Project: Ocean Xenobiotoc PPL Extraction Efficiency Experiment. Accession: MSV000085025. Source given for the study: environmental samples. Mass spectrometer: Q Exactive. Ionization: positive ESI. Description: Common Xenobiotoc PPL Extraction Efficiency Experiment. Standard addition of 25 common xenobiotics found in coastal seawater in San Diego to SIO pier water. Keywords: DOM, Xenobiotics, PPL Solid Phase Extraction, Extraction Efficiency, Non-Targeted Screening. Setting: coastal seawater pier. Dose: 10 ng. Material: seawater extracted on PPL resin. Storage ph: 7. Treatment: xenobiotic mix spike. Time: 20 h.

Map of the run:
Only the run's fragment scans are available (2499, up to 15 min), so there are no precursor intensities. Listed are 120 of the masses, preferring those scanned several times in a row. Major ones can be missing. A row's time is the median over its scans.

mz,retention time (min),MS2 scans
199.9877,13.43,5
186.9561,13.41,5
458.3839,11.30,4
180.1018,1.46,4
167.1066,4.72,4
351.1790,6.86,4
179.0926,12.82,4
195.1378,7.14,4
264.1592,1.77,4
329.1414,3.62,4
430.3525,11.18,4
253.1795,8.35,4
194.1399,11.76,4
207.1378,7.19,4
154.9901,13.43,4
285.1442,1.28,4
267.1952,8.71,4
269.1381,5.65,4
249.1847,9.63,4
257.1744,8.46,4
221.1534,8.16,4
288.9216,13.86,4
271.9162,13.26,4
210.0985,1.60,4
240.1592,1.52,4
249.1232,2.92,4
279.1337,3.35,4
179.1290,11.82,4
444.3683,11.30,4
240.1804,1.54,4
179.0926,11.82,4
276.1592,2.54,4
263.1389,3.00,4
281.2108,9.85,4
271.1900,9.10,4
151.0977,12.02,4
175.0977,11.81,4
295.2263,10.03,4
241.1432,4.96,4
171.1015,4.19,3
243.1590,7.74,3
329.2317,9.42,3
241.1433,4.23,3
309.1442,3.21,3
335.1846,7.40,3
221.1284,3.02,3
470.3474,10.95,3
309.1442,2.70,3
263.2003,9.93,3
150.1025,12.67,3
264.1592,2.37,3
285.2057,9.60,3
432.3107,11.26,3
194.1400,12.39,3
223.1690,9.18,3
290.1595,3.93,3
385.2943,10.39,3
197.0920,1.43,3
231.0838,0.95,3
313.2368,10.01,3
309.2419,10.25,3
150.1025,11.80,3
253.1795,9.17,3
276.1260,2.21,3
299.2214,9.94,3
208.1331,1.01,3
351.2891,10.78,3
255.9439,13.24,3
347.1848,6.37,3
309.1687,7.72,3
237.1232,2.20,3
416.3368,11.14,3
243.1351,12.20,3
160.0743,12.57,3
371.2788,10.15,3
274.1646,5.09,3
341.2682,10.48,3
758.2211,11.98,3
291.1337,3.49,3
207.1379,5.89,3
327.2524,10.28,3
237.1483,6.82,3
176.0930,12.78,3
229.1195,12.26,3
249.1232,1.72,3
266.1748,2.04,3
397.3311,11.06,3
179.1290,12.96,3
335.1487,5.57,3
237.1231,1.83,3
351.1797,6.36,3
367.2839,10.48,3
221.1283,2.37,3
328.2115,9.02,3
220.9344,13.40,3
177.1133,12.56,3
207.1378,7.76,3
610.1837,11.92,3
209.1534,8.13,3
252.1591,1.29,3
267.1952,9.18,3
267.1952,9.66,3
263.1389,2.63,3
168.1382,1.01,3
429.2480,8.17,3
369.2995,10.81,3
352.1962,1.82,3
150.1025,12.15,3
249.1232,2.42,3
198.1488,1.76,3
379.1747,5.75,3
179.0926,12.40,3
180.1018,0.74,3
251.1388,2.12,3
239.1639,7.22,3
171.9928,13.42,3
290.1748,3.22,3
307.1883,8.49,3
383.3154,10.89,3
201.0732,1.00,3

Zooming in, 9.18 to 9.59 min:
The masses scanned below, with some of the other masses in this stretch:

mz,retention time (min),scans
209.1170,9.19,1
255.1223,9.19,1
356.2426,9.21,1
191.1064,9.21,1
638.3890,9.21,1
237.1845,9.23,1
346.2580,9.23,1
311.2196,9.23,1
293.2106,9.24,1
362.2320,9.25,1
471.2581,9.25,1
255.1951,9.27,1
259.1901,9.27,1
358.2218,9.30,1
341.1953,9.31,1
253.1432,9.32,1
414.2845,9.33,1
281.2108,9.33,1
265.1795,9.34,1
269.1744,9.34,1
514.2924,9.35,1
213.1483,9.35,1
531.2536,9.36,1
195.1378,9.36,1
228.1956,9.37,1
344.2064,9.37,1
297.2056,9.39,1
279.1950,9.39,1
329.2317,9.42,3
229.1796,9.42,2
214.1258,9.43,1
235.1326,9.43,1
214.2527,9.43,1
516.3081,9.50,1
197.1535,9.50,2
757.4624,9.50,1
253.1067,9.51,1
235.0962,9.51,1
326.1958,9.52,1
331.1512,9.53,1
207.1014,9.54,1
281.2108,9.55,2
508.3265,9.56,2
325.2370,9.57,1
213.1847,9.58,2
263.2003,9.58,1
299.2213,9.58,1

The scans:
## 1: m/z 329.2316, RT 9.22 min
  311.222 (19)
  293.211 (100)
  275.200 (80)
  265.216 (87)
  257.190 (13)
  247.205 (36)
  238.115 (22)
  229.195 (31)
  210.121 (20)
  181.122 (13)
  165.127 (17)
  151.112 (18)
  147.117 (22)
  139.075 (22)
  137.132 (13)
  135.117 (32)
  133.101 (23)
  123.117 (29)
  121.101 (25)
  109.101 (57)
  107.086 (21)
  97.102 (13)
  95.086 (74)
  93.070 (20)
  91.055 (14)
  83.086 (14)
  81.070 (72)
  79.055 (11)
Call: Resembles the [M+H]+ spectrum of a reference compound (O=C(O)CCCCCCCCCCC(=O)CCCCC(=O)O, m/z 315.2166); the precursor differs by +CH2. That gives C18H32O5 ([M+H]+). Likely change: one more CH2 (methylated form or homolog). The link is tentative.
Peak assignments:
  311.222 C18H31O4+ (loss of H2O)
  293.211 C18H29O3+ (loss of 2 H2O)
  275.200 C18H27O2+ (loss of 3 H2O)
  265.216 C17H29O2+ (loss of CH2O2 + H2O)
  257.190 C18H25O+
  247.205 C17H27O+
  229.195 C17H25+
  165.127 C11H17O+
  151.112 C10H15O+
  147.117 C11H15+
  137.132 C10H17+
  135.117 C10H15+
  123.117 C9H15+
  109.101 C8H13+
  107.086 C8H11+
  97.102 C7H13+
  95.086 C7H11+
  93.070 C7H9+
  91.055 C7H7+
  83.086 C6H11+
  81.070 C6H9+
  79.055 C6H7+

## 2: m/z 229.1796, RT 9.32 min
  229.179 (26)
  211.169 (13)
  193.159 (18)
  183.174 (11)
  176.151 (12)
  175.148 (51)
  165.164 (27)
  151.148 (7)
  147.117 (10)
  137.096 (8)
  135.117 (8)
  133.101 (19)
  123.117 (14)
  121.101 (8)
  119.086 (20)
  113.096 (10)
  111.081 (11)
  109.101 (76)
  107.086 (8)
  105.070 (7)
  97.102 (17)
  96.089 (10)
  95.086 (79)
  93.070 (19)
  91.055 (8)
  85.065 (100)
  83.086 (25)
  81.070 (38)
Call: Level 3: related to the [M+H-H2O]+ ion of Brassylic acid, O=C(O)CCCCCCCCCCCC(=O)O, with +H2 (+2.0157 Da). Ion formula C13H25O3+. Most simply two more hydrogens (a reduced form), position undetermined. The formula is firmer than the structure.
Peak assignments:
  229.179 precursor
  211.169 C13H23O2+ (loss of H2O)
  193.159 C13H21O+ (loss of 2 H2O)
  183.174 C12H23O+ (loss of CH2O2)
  175.148 C13H19+ (loss of 3 H2O)
  165.164 C12H21+ (loss of CH2O2 + H2O)
  151.148 C11H19+ (loss of C2H6O3)
  147.117 C11H15+
  135.117 C10H15+
  123.117 C9H15+
  119.086 C9H11+
  113.096 C7H13O+
  111.081 C7H11O+
  109.101 C8H13+
  107.086 C8H11+
  105.070 C8H9+
  97.102 C7H13+
  95.086 C7H11+
  93.070 C7H9+
  91.055 C7H7+
  85.065 C5H9O+
  83.086 C6H11+
  81.070 C6H9+

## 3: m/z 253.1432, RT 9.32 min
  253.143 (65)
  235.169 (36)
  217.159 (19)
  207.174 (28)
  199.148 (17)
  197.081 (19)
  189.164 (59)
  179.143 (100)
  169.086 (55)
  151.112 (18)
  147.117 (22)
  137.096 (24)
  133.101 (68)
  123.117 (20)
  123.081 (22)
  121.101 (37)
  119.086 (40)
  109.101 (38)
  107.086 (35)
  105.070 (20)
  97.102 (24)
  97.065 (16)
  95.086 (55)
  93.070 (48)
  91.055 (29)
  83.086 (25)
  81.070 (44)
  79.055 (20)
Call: Ion C14H21O4+, likely [M+H]+ of C14H20O4; structure open.
Peak assignments:
  253.143 precursor
  197.081 C10H13O4+ (loss of C4H8)
  179.143 C12H19O+ (loss of C2H2O3)
  169.086 C9H13O3+ (loss of C5H8O)
  151.112 C10H15O+
  147.117 C11H15+
  137.096 C9H13O+
  123.117 C9H15+
  119.086 C9H11+
  109.101 C8H13+
  107.086 C8H11+
  105.070 C8H9+
  97.102 C7H13+
  97.065 C6H9O+
  95.086 C7H11+
  93.070 C7H9+
  91.055 C7H7+
  83.086 C6H11+
  81.070 C6H9+
  79.055 C6H7+

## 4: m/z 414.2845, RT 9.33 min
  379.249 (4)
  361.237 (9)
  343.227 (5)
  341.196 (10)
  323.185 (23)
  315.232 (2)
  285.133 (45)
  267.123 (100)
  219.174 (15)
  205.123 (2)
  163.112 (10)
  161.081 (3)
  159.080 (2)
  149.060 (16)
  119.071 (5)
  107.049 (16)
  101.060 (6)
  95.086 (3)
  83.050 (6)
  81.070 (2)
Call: The ion is C22H40NO6+. Much of the strong signal is not assigned to this ion.

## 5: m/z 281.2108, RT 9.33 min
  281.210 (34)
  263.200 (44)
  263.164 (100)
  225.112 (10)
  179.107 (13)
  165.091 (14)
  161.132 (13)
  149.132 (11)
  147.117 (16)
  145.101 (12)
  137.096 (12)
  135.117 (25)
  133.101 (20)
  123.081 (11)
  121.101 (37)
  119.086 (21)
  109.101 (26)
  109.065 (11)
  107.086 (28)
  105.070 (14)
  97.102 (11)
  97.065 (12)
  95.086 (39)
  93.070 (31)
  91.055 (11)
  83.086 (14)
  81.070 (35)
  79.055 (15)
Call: The ion is C17H29O3+.
Peak assignments:
  281.210 precursor
  263.200 C17H27O2+ (loss of H2O)
  179.107 C11H15O2+
  165.091 C10H13O2+
  161.132 C12H17+
  149.132 C11H17+
  147.117 C11H15+
  145.101 C11H13+
  137.096 C9H13O+
  135.117 C10H15+
  119.086 C9H11+
  109.101 C8H13+
  109.065 C7H9O+
  107.086 C8H11+
  105.070 C8H9+
  97.102 C7H13+
  97.065 C6H9O+
  95.086 C7H11+
  93.070 C7H9+
  91.055 C7H7+
  83.086 C6H11+
  81.070 C6H9+
  79.055 C6H7+

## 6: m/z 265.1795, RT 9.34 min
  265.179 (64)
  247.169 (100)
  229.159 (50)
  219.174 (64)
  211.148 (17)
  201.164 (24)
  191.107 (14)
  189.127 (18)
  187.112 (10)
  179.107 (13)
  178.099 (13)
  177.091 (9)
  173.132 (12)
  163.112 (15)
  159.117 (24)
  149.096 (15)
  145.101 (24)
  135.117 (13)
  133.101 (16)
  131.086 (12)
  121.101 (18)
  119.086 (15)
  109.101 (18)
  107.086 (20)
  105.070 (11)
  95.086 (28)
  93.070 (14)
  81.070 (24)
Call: Ion C16H25O3+, likely [M+H]+ of C16H24O3; structure open.
Peak assignments:
  265.179 precursor
  247.169 C16H23O2+ (loss of H2O)
  229.159 C16H21O+ (loss of 2 H2O)
  219.174 C15H23O+ (loss of CH2O2)
  211.148 C16H19+ (loss of 3 H2O)
  201.164 C15H21+ (loss of CH2O2 + H2O)
  191.107 C12H15O2+ (loss of C4H10O)
  189.127 C13H17O+ (loss of C3H8O2)
  187.112 C13H15O+
  179.107 C11H15O2+ (loss of C5H10O)
  178.099 C11H14O2+•
  177.091 C11H13O2+ (loss of C5H12O)
  173.132 C13H17+ (loss of C3H8O3)
  163.112 C11H15O+
  159.117 C12H15+
  149.096 C10H13O+
  145.101 C11H13+
  135.117 C10H15+
  131.086 C10H11+
  119.086 C9H11+
  109.101 C8H13+
  107.086 C8H11+
  105.070 C8H9+
  95.086 C7H11+
  93.070 C7H9+
  81.070 C6H9+

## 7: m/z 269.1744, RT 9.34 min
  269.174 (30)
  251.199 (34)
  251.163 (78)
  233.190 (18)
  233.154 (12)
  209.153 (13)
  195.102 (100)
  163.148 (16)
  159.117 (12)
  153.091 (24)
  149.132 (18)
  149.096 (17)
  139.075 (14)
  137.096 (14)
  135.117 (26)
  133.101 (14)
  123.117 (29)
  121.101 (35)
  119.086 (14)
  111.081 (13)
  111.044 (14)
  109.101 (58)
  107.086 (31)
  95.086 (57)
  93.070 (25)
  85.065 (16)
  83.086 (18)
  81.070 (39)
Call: The ion is C15H25O4+.
Peak assignments:
  269.174 precursor
  233.154 C15H21O2+ (loss of 2 H2O)
  195.102 C11H15O3+ (loss of C4H10O)
  163.148 C12H19+
  159.117 C12H15+
  153.091 C9H13O2+
  149.132 C11H17+
  149.096 C10H13O+
  139.075 C8H11O2+
  137.096 C9H13O+
  135.117 C10H15+
  123.117 C9H15+
  119.086 C9H11+
  111.081 C7H11O+
  111.044 C6H7O2+
  109.101 C8H13+
  107.086 C8H11+
  95.086 C7H11+
  93.070 C7H9+
  85.065 C5H9O+
  83.086 C6H11+
  81.070 C6H9+

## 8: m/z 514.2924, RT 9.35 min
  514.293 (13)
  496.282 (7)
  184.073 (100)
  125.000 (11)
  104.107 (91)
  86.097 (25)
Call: [M+H]+ of LPC 18:5, C26H44NO7P (rule-based lipid annotation).
Peak assignments:
  514.293 precursor
  496.282 C26H43NO6P+ (loss of H2O)
  184.073 C5H15NO4P+
  125.000 C2H6O4P+
  104.107 C5H14NO+
  86.097 C5H12N+

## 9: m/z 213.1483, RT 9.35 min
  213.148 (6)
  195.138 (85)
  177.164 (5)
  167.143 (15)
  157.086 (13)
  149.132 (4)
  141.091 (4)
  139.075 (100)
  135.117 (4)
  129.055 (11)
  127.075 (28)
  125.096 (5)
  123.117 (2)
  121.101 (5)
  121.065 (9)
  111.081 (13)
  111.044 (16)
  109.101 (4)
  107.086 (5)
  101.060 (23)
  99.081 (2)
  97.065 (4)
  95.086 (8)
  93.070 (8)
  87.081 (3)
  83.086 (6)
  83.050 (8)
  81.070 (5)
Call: Ion C12H21O3+, likely [M+H]+ of C12H20O3; structure open.
Peak assignments:
  213.148 precursor
  195.138 C12H19O2+ (loss of H2O)
  167.143 C11H19O+ (loss of CH2O2)
  157.086 C8H13O3+ (loss of C4H8)
  141.091 C8H13O2+ (loss of C4H8O)
  139.075 C8H11O2+ (loss of C4H10O)
  135.117 C10H15+ (loss of C2H6O3)
  129.055 C6H9O3+ (loss of C6H12)
  127.075 C7H11O2+ (loss of C5H10O)
  125.096 C8H13O+ (loss of C4H8O2)
  111.081 C7H11O+
  111.044 C6H7O2+
  109.101 C8H13+
  107.086 C8H11+
  101.060 C5H9O2+
  97.065 C6H9O+
  95.086 C7H11+
  93.070 C7H9+
  83.086 C6H11+
  83.050 C5H7O+
  81.070 C6H9+

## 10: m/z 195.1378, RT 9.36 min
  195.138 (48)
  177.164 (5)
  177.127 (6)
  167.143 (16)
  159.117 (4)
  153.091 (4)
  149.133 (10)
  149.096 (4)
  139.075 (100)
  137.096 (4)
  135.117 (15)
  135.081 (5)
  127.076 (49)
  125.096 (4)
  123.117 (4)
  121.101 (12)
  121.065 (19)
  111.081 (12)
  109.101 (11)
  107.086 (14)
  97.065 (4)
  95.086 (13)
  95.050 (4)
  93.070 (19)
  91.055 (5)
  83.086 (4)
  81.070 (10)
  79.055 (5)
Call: The ion is C12H19O2+.
Peak assignments:
  195.138 precursor
  177.127 C12H17O+ (loss of H2O)
  167.143 C11H19O+ (loss of CO)
  153.091 C9H13O2+ (loss of C3H6)
  149.133 C11H17+ (loss of CH2O2)
  139.075 C8H11O2+ (loss of C4H8)
  137.096 C9H13O+ (loss of C3H6O)
  135.117 C10H15+ (loss of C2H4O2)
  135.081 C9H11O+ (loss of C3H8O)
  127.076 C7H11O2+ (loss of C5H8)
  125.096 C8H13O+ (loss of C4H6O)
  121.065 C8H9O+ (loss of C4H10O)
  111.081 C7H11O+ (loss of C5H8O)
  109.101 C8H13+ (loss of C4H6O2)
  107.086 C8H11+ (loss of C4H8O2)
  97.065 C6H9O+ (loss of C6H10O)
  95.086 C7H11+
  95.050 C6H7O+
  93.070 C7H9+
  91.055 C7H7+
  81.070 C6H9+
  79.055 C6H7+

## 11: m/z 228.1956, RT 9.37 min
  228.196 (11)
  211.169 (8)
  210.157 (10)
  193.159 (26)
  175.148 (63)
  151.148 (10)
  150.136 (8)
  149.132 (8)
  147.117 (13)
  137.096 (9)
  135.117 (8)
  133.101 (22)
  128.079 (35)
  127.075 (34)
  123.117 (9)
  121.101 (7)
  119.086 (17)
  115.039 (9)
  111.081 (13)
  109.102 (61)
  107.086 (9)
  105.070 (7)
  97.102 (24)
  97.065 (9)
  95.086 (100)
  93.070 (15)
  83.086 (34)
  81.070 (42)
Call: The ion is C13H26NO2+. Likely class: Fatty Acyls.
Peak assignments:
  228.196 precursor
  211.169 C13H23O2+ (loss of NH3)
  193.159 C13H21O+ (loss of H2O + NH3)
  175.148 C13H19+ (loss of 2 H2O + NH3)
  151.148 C11H19+ (loss of C2H7NO2)
  149.132 C11H17+
  147.117 C11H15+
  135.117 C10H15+
  127.075 C7H11O2+
  123.117 C9H15+
  119.086 C9H11+
  111.081 C7H11O+
  109.102 C8H13+
  107.086 C8H11+
  105.070 C8H9+
  97.102 C7H13+
  97.065 C6H9O+
  95.086 C7H11+
  93.070 C7H9+
  83.086 C6H11+
  81.070 C6H9+

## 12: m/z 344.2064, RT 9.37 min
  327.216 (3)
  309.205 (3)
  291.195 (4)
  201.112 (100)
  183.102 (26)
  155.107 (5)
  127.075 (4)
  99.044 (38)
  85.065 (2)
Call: The ion is C17H30NO6+.
Peak assignments:
  201.112 C10H17O4+
  183.102 C10H15O3+
  155.107 C9H15O2+
  99.044 C5H7O2+

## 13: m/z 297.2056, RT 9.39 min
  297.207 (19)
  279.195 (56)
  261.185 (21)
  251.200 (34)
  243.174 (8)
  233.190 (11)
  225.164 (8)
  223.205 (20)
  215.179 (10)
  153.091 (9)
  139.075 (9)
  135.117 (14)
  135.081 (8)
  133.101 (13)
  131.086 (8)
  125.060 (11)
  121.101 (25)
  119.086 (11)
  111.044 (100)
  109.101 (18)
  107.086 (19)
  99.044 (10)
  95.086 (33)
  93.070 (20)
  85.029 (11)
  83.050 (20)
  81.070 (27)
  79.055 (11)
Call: The ion is C17H29O4+.
Peak assignments:
  297.207 precursor
  279.195 C17H27O3+ (loss of H2O)
  261.185 C17H25O2+ (loss of 2 H2O)
  251.200 C16H27O2+ (loss of CH2O2)
  243.174 C17H23O+ (loss of 3 H2O)
  233.190 C16H25O+ (loss of CH2O2 + H2O)
  225.164 C17H21+
  223.205 C15H27O+ (loss of C2H2O3)
  215.179 C16H23+
  153.091 C9H13O2+
  139.075 C8H11O2+
  135.117 C10H15+
  135.081 C9H11O+
  131.086 C10H11+
  125.060 C7H9O2+
  119.086 C9H11+
  111.044 C6H7O2+
  109.101 C8H13+
  107.086 C8H11+
  99.044 C5H7O2+
  95.086 C7H11+
  93.070 C7H9+
  85.029 C4H5O2+
  83.050 C5H7O+
  81.070 C6H9+
  79.055 C6H7+

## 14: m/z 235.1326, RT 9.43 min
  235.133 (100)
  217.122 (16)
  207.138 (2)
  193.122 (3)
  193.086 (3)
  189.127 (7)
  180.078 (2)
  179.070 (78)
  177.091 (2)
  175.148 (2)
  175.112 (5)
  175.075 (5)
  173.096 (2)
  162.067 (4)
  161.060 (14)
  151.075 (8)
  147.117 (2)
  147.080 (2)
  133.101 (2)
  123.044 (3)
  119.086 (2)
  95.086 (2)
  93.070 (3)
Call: The ion is C14H19O3+.
Peak assignments:
  235.133 precursor
  217.122 C14H17O2+ (loss of H2O)
  189.127 C13H17O+ (loss of CH2O2)
  179.070 C10H11O3+ (loss of C4H8)
  175.112 C12H15O+ (loss of C2H4O2)
  175.075 C11H11O2+ (loss of C3H8O)
  161.060 C10H9O2+ (loss of C4H10O)
  151.075 C9H11O2+ (loss of C5H8O)
  123.044 C7H7O2+

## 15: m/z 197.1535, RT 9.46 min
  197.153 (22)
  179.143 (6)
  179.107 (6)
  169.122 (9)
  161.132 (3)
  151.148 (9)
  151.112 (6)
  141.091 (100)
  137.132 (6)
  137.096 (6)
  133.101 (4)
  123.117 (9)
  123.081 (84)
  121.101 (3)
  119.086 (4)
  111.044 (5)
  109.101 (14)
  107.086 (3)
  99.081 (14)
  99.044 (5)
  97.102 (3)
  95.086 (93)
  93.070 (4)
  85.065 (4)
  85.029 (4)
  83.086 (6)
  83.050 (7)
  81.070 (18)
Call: The ion is C12H21O2+.
Peak assignments:
  197.153 precursor
  179.143 C12H19O+ (loss of H2O)
  169.122 C10H17O2+ (loss of C2H4)
  151.148 C11H19+ (loss of CH2O2)
  151.112 C10H15O+ (loss of C2H6O)
  141.091 C8H13O2+ (loss of C4H8)
  137.132 C10H17+ (loss of C2H4O2)
  137.096 C9H13O+ (loss of C3H8O)
  123.117 C9H15+ (loss of C3H6O2)
  111.044 C6H7O2+ (loss of C6H14)
  109.101 C8H13+ (loss of C4H8O2)
  99.081 C6H11O+ (loss of C6H10O)
  99.044 C5H7O2+ (loss of C7H14)
  95.086 C7H11+
  85.065 C5H9O+
  85.029 C4H5O2+
  83.086 C6H11+
  83.050 C5H7O+
  81.070 C6H9+

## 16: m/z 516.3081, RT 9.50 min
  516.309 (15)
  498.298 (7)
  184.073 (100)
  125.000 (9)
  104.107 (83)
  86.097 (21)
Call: Level 3: LPC 18:4 | C26H46NO7P | [M+H]+.
Peak assignments:
  516.309 precursor
  498.298 C26H45NO6P+ (loss of H2O)
  184.073 C5H15NO4P+
  125.000 C2H6O4P+
  104.107 C5H14NO+
  86.097 C5H12N+

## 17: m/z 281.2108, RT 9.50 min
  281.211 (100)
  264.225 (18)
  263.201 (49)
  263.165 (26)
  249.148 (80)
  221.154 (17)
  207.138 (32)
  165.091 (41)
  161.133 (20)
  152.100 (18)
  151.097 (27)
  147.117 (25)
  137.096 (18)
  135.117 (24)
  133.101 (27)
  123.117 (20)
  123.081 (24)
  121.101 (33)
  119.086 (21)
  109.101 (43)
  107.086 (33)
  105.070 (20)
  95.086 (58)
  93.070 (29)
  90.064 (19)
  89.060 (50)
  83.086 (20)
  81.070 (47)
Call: The ion is C17H29O3+.
Peak assignments:
  281.211 precursor
  263.201 C17H27O2+ (loss of H2O)
  221.154 C14H21O2+ (loss of C3H8O)
  207.138 C13H19O2+ (loss of C4H10O)
  165.091 C10H13O2+
  161.133 C12H17+
  147.117 C11H15+
  137.096 C9H13O+
  135.117 C10H15+
  123.117 C9H15+
  119.086 C9H11+
  109.101 C8H13+
  107.086 C8H11+
  105.070 C8H9+
  95.086 C7H11+
  93.070 C7H9+
  83.086 C6H11+
  81.070 C6H9+

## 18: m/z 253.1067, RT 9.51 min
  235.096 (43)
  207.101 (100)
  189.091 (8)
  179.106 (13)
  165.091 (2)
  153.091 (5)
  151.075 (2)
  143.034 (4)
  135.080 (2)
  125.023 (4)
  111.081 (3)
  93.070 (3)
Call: Ion C13H17O5+, likely [M+H]+ of C13H16O5; structure open.
Peak assignments:
  235.096 C13H15O4+ (loss of H2O)
  207.101 C12H15O3+ (loss of CH2O2)
  189.091 C12H13O2+ (loss of CH2O2 + H2O)
  179.106 C11H15O2+ (loss of C2H2O3)
  153.091 C9H13O2+

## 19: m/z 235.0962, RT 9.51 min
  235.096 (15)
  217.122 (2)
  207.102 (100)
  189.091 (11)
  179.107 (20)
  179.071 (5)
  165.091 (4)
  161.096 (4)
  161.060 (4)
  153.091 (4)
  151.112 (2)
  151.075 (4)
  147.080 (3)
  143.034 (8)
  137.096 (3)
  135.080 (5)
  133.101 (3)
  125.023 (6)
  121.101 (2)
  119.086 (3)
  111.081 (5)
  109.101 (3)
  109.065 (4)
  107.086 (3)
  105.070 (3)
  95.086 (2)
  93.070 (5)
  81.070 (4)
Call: Elutes with scan 18, and together they fit one molecule, C13H16O5, as [M+H]+ there and [M+H-H2O]+ here. The ion is then C13H15O4+.
Peak assignments:
  235.096 precursor
  207.102 C12H15O3+ (loss of CO)
  189.091 C12H13O2+ (loss of CH2O2)
  179.107 C11H15O2+ (loss of C2O2)
  179.071 C10H11O3+ (loss of C3H4O)
  165.091 C10H13O2+ (loss of C3H2O2)
  153.091 C9H13O2+ (loss of C4H2O2)
  151.075 C9H11O2+ (loss of C4H4O2)
  143.034 C6H7O4+ (loss of C7H8)
  135.080 C9H11O+
  125.023 C6H5O3+
  111.081 C7H11O+
  93.070 C7H9+

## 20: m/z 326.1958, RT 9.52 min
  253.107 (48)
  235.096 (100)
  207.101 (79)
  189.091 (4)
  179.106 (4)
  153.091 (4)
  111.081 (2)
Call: Ion C17H28NO5+, likely [M+NH4]+ of C17H24O5; structure open.
Peak assignments:
  253.107 C13H17O5+ (loss of C4H11N)
  207.101 C12H15O3+

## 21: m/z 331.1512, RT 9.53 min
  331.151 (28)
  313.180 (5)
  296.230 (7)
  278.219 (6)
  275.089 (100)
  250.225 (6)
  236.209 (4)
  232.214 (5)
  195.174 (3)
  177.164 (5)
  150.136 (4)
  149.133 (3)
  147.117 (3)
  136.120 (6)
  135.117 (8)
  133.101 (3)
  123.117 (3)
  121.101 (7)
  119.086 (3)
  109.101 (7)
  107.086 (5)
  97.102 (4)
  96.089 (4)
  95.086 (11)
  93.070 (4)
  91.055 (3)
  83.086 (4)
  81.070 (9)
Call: Comes out with scan 20, and together they fit one molecule, C17H24O5, as [M+NH4]+ there and [M+Na]+ here. That would make the ion C17H24NaO5+.
Peak assignments:
  331.151 precursor
  275.089 C13H16NaO5+ (loss of C4H8)
  177.164 C13H21+
  135.117 C10H15+
  109.101 C8H13+
  107.086 C8H11+
  95.086 C7H11+
  81.070 C6H9+

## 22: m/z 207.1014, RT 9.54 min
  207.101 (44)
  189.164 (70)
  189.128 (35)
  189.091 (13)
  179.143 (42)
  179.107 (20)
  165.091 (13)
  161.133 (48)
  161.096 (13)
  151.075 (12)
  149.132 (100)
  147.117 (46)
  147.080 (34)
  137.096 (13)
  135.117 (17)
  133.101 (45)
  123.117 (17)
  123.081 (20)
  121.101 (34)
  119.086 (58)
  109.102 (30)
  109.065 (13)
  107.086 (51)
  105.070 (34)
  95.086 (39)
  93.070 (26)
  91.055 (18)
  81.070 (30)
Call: The ion is C12H15O3+.
Peak assignments:
  207.101 precursor
  189.091 C12H13O2+ (loss of H2O)
  179.107 C11H15O2+ (loss of CO)
  165.091 C10H13O2+ (loss of C2H2O)
  161.096 C11H13O+ (loss of CH2O2)
  151.075 C9H11O2+ (loss of C3H4O)
  147.080 C10H11O+ (loss of C2H4O2)
  137.096 C9H13O+ (loss of C3H2O2)
  135.117 C10H15+ (loss of C2O3)
  123.117 C9H15+ (loss of C3O3)
  119.086 C9H11+ (loss of C3H4O3)
  109.102 C8H13+ (loss of C4H2O3)
  109.065 C7H9O+ (loss of C5H6O2)
  107.086 C8H11+
  105.070 C8H9+
  95.086 C7H11+
  93.070 C7H9+
  91.055 C7H7+
  81.070 C6H9+

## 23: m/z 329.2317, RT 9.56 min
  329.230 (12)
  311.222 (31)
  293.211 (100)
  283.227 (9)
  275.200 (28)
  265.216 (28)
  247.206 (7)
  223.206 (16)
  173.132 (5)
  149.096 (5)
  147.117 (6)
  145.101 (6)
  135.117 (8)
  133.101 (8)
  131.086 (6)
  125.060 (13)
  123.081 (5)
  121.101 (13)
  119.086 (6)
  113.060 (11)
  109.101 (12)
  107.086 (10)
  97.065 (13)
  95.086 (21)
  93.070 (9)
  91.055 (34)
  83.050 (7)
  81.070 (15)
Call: The ion is C18H33O5+.
Peak assignments:
  329.230 precursor
  311.222 C18H31O4+ (loss of H2O)
  293.211 C18H29O3+ (loss of 2 H2O)
  283.227 C17H31O3+ (loss of CH2O2)
  275.200 C18H27O2+ (loss of 3 H2O)
  265.216 C17H29O2+ (loss of CH2O2 + H2O)
  247.206 C17H27O+
  223.206 C15H27O+
  173.132 C13H17+
  149.096 C10H13O+
  147.117 C11H15+
  145.101 C11H13+
  135.117 C10H15+
  131.086 C10H11+
  125.060 C7H9O2+
  119.086 C9H11+
  113.060 C6H9O2+
  109.101 C8H13+
  107.086 C8H11+
  97.065 C6H9O+
  95.086 C7H11+
  93.070 C7H9+
  91.055 C7H7+
  83.050 C5H7O+
  81.070 C6H9+

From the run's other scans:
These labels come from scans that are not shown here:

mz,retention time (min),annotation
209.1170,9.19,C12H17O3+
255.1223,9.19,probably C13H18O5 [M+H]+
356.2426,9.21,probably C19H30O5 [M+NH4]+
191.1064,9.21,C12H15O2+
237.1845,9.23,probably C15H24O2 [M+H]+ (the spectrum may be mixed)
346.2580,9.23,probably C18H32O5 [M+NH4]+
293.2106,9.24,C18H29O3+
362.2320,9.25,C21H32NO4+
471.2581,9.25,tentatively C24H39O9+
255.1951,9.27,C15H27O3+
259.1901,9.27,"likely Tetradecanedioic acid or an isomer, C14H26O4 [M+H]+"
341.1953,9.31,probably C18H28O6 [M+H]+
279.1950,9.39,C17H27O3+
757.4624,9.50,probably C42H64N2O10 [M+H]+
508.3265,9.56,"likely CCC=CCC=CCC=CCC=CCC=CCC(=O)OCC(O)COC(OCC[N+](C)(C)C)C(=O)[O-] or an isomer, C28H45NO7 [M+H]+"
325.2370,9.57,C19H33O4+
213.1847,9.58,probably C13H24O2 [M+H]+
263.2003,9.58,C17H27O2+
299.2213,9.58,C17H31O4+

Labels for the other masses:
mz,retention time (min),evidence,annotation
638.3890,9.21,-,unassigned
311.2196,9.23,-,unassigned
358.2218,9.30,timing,probably [M+NH4]+ of the molecule that gives 341.1953 (C18H28O6)
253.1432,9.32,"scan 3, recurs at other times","probably C14H20O4 [M+H]+ (perhaps background, or a peak's tail)"
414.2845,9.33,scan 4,probably C22H40NO6+ (the spectrum may be mixed)
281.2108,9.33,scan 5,C17H29O3+
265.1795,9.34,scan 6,probably C16H24O3 [M+H]+
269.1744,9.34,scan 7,C15H25O4+
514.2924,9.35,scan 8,"LPC 18:5, C26H44NO7P [M+H]+"
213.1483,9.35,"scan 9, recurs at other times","probably C12H20O3 [M+H]+ (perhaps background, or a peak's tail)"
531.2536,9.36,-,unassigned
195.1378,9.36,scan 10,C12H19O2+
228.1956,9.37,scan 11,C13H26NO2+
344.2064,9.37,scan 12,C17H30NO6+
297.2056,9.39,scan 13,C17H29O4+
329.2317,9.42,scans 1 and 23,probably C18H32O5 [M+H]+
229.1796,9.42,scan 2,C13H25O3+
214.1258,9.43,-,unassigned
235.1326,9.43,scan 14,C14H19O3+
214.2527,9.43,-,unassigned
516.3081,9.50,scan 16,"LPC 18:4, C26H46NO7P [M+H]+"
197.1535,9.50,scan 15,C12H21O2+
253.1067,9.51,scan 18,probably C13H16O5 [M+H]+
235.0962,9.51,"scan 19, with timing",probably [M+H-H2O]+ of the molecule that gives 253.1067 (C13H16O5)
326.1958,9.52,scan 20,probably C17H24O5 [M+NH4]+
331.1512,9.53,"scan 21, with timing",probably [M+Na]+ of the molecule that gives 326.1958 (C17H24O5)
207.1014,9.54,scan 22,C12H15O3+
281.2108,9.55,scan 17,C17H29O3+

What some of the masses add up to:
- At 9.31 min, 2 masses probably come from one molecule, C18H28O6: 341.1953 [M+H]+ and 358.2218 [M+NH4]+.
- At 9.51 min, 2 masses probably come from one molecule, C13H16O5: 253.1067 [M+H]+ and 235.0962 [M+H-H2O]+.
- At 9.52 min, 2 masses probably come from one molecule, C17H24O5: 326.1958 [M+NH4]+ and 331.1512 [M+Na]+.